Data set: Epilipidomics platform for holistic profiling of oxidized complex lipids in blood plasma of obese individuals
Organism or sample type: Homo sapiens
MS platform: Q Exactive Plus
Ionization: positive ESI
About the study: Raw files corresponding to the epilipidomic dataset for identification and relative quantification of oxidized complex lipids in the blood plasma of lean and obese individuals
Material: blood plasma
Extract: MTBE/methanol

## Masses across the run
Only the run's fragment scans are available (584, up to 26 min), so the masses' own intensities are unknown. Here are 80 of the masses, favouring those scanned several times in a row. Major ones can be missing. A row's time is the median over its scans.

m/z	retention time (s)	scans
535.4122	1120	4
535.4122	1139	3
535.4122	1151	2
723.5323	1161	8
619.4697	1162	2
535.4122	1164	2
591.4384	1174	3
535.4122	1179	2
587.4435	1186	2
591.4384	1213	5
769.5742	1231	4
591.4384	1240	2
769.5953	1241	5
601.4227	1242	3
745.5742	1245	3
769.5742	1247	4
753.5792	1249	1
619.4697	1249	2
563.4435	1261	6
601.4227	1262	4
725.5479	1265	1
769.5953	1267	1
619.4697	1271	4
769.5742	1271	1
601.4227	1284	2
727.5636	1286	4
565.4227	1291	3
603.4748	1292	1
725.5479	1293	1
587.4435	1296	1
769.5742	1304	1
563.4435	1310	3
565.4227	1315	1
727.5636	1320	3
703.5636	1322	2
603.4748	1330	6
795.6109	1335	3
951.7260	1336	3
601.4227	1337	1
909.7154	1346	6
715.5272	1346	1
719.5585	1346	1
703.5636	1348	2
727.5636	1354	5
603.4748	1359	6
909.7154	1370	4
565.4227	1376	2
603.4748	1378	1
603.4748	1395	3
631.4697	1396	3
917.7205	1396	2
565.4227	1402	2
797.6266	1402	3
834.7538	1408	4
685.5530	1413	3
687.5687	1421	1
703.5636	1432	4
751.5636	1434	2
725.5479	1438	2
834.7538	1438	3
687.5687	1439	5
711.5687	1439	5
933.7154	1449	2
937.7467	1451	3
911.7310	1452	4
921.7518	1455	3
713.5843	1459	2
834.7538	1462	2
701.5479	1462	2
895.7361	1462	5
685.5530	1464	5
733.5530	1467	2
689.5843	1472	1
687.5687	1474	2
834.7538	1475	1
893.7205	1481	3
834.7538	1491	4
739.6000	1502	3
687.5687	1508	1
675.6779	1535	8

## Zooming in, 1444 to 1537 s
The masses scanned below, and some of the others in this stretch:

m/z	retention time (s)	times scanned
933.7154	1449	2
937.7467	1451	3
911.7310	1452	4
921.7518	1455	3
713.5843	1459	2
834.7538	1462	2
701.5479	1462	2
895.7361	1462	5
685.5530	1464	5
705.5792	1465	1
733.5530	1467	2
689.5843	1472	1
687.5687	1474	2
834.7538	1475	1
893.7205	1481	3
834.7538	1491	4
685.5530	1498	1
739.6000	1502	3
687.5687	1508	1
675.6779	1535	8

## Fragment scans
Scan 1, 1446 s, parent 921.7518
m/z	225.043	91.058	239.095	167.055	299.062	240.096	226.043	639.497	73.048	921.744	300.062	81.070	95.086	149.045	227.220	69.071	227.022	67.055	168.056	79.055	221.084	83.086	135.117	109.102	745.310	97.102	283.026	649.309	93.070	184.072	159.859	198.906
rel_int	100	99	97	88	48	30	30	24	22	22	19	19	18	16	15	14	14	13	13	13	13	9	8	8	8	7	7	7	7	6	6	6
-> Likely siloxane background ion.

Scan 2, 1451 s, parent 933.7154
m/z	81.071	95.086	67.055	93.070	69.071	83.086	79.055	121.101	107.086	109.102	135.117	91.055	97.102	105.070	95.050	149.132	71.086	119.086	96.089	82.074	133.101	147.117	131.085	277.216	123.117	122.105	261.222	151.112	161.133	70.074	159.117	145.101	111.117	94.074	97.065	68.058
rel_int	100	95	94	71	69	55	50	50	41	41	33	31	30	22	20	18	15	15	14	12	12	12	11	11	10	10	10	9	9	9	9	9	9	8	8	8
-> By mass alone: 123.117 C9H15+, 121.101 C9H13+, 119.086 C9H11+, 111.117 C8H15+, 109.102 C8H13+, 107.086 C8H11+, 105.070 C8H9+, 97.102 C7H13+, 97.065 C6H9O+, 95.086 C7H11+, 95.050 C6H7O+, 93.070 C7H9+, 91.055 C7H7+, 83.086 C6H11+, 81.071 C6H9+, 79.055 C6H7+, 71.086 C5H11+, 69.071 C5H9+. Commonly read as 91.055 (benzyl or tropylium), though other structures fit. Formula: undetermined. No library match.

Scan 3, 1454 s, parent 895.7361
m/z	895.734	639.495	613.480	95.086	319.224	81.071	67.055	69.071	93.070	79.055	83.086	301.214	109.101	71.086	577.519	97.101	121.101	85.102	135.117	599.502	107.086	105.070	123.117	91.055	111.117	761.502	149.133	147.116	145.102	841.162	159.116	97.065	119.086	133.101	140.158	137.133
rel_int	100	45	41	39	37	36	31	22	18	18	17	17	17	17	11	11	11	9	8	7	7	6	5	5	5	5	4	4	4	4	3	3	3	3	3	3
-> By mass alone: 149.133 C11H17+, 145.102 C11H13+, 137.133 C10H17+, 135.117 C10H15+, 123.117 C9H15+, 121.101 C9H13+, 119.086 C9H11+, 111.117 C8H15+, 109.101 C8H13+, 107.086 C8H11+, 105.070 C8H9+, 97.101 C7H13+, 97.065 C6H9O+, 95.086 C7H11+, 93.070 C7H9+, 91.055 C7H7+, 85.102 C6H13+, 83.086 C6H11+, 81.071 C6H9+, 79.055 C6H7+, 71.086 C5H11+, 69.071 C5H9+. Formula: undetermined. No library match.

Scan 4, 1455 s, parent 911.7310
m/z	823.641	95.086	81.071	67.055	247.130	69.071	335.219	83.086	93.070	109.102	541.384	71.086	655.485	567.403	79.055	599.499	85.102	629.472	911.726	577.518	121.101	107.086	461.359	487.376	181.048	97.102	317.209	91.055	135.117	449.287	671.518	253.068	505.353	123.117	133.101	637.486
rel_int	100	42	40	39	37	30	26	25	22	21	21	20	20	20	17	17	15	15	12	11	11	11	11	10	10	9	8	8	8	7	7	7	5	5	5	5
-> Best ion formula, uncertain: C55H100NaO8+. This scan alone may not settle the call.
Assigned peaks: 67.055 C5H7+ | 69.071 C5H9+ | 71.086 C5H11+ | 79.055 C6H7+ | 81.071 C6H9+ | 83.086 C6H11+ | 85.102 C6H13+ | 91.055 C7H7+ | 93.070 C7H9+ | 95.086 C7H11+ | 97.102 C7H13+ | 107.086 C8H11+ | 109.102 C8H13+ | 121.101 C9H13+ | 123.117 C9H15+ | 133.101 C10H13+ | 135.117 C10H15+ | 181.048 C7H10NaO4+ | 317.209 C18H30NaO3+ | 567.403 C34H56NaO5+ | 577.518 C35H70NaO4+ | 911.726 precursor

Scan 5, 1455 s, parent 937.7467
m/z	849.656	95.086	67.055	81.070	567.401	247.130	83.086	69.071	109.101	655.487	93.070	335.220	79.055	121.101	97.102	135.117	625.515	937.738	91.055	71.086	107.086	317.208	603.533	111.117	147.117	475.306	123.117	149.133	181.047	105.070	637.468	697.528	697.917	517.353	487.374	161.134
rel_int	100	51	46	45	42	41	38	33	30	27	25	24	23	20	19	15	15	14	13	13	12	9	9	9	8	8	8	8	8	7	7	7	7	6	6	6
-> Best ion formula, uncertain: C57H102NaO8+.
Assigned peaks: 67.055 C5H7+ | 69.071 C5H9+ | 71.086 C5H11+ | 79.055 C6H7+ | 81.070 C6H9+ | 83.086 C6H11+ | 91.055 C7H7+ | 93.070 C7H9+ | 95.086 C7H11+ | 97.102 C7H13+ | 105.070 C8H9+ | 107.086 C8H11+ | 109.101 C8H13+ | 111.117 C8H15+ | 121.101 C9H13+ | 123.117 C9H15+ | 135.117 C10H15+ | 147.117 C11H15+ | 149.133 C11H17+ | 161.134 C12H17+ | 335.220 C18H32NaO4+ | 603.533 C37H72NaO4+ | 637.468 C35H66NaO8+

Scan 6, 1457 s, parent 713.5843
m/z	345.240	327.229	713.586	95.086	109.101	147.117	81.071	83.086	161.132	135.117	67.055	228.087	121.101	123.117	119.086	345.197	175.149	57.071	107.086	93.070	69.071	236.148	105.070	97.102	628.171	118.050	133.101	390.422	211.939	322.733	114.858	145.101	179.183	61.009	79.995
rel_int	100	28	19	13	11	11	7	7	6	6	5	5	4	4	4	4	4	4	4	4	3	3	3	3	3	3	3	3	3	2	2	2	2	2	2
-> By mass alone: 135.117 C10H15+, 109.101 C8H13+, 95.086 C7H11+, 83.086 C6H11+, 81.071 C6H9+. Formula: undetermined. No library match.

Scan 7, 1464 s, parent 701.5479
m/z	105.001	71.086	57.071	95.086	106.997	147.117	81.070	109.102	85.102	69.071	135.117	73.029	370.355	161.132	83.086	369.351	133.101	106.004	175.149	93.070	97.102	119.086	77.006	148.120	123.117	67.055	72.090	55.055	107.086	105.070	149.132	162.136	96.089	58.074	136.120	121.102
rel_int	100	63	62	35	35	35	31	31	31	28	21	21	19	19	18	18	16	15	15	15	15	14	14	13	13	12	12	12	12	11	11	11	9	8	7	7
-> By mass alone: 121.102 C9H13+, 119.086 C9H11+, 109.102 C8H13+, 107.086 C8H11+, 105.070 C8H9+, 97.102 C7H13+, 95.086 C7H11+, 93.070 C7H9+, 85.102 C6H13+, 83.086 C6H11+, 81.070 C6H9+, 71.086 C5H11+. Formula: undetermined. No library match.

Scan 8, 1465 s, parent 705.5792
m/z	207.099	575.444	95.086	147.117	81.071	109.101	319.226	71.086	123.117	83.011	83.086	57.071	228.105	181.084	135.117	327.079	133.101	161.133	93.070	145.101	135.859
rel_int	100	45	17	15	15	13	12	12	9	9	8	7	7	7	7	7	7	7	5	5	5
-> Best ion formula, uncertain: C45H78NaO4+. This ion alone may not settle the call.
Assigned peaks: 57.071 C4H9+ | 71.086 C5H11+ | 81.071 C6H9+ | 83.011 C2H4NaO2+ | 83.086 C6H11+ | 93.070 C7H9+ | 95.086 C7H11+ | 109.101 C8H13+ | 123.117 C9H15+ | 133.101 C10H13+ | 135.117 C10H15+ | 145.101 C11H13+ | 147.117 C11H15+ | 161.133 C12H17+ | 181.084 C8H14NaO3+ | 319.226 C18H32NaO3+ | 575.444 C37H60NaO3+

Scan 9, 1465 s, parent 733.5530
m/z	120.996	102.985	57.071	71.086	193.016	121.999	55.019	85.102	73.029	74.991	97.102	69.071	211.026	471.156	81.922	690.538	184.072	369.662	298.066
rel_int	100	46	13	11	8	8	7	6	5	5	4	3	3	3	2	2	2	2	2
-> By mass alone: 85.102 C6H13+, 73.029 C3H5O2+, 71.086 C5H11+. Formula: undetermined. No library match.

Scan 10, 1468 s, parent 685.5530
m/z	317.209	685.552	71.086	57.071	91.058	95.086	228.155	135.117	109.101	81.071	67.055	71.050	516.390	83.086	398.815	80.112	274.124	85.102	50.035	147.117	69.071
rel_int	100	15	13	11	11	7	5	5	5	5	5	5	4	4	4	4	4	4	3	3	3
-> Best ion formula, uncertain: C45H74NaO3+.

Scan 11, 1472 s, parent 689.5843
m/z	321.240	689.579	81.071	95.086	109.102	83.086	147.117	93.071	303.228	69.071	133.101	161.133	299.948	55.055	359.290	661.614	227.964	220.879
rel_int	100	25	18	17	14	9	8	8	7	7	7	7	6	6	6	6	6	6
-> Best ion formula, uncertain: C45H78NaO3+.

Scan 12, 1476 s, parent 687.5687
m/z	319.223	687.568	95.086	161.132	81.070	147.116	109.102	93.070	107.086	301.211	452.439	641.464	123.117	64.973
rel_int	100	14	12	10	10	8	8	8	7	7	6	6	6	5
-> Best ion formula, uncertain: C45H76NaO3+. This scan alone may not settle the call.

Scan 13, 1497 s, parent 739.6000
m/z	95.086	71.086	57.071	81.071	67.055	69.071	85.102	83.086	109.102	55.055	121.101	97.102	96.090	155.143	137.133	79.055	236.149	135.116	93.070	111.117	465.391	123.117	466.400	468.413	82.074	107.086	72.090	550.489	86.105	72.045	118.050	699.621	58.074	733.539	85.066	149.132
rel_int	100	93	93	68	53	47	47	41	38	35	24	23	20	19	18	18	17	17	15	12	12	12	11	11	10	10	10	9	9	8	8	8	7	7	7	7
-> By mass alone: 121.101 C9H13+, 118.050 C4H8NO3+, 111.117 C8H15+, 109.102 C8H13+, 107.086 C8H11+, 97.102 C7H13+, 95.086 C7H11+, 93.070 C7H9+, 85.102 C6H13+, 85.066 C5H9O+, 83.086 C6H11+, 81.071 C6H9+, 79.055 C6H7+, 72.045 C3H6NO+, 71.086 C5H11+. Formula: undetermined. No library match.

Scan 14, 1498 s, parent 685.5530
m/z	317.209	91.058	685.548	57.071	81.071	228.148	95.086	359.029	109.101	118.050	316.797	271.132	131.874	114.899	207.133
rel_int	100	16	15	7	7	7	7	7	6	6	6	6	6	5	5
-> Best ion formula, uncertain: C45H74NaO3+.

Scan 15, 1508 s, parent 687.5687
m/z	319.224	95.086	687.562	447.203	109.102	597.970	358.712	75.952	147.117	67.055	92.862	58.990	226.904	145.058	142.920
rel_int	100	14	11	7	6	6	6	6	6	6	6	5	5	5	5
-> Best ion formula, uncertain: C45H76NaO3+. This scan alone may not settle the call.

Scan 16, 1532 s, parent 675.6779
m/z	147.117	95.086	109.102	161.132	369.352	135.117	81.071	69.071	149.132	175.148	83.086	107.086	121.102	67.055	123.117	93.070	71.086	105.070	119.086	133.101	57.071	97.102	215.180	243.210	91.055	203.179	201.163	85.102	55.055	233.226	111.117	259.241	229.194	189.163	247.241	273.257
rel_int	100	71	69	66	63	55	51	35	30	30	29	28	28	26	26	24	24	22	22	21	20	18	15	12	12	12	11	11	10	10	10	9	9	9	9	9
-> By mass alone: 133.101 C10H13+, 123.117 C9H15+, 121.102 C9H13+, 119.086 C9H11+, 109.102 C8H13+, 107.086 C8H11+, 105.070 C8H9+, 97.102 C7H13+, 95.086 C7H11+, 93.070 C7H9+, 91.055 C7H7+, 85.102 C6H13+, 83.086 C6H11+, 81.071 C6H9+, 71.086 C5H11+. Formula: undetermined. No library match.

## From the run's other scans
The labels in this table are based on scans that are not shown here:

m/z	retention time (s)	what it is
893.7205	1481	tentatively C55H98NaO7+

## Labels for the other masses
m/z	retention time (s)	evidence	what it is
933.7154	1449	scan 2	unknown
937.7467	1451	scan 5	tentatively C57H102NaO8+
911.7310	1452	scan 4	tentatively C55H100NaO8+
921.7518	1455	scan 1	probably a siloxane background ion
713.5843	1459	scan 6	unknown
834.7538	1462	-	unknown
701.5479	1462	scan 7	unknown
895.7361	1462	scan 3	unknown
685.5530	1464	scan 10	tentatively C45H74NaO3+
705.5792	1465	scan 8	tentatively C45H78NaO4+
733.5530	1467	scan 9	unknown
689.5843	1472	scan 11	tentatively C45H78NaO3+
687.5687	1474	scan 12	tentatively C45H76NaO3+
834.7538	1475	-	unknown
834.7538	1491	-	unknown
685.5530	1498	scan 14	tentatively C45H74NaO3+
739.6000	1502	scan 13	unknown
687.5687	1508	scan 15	tentatively C45H76NaO3+
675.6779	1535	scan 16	unknown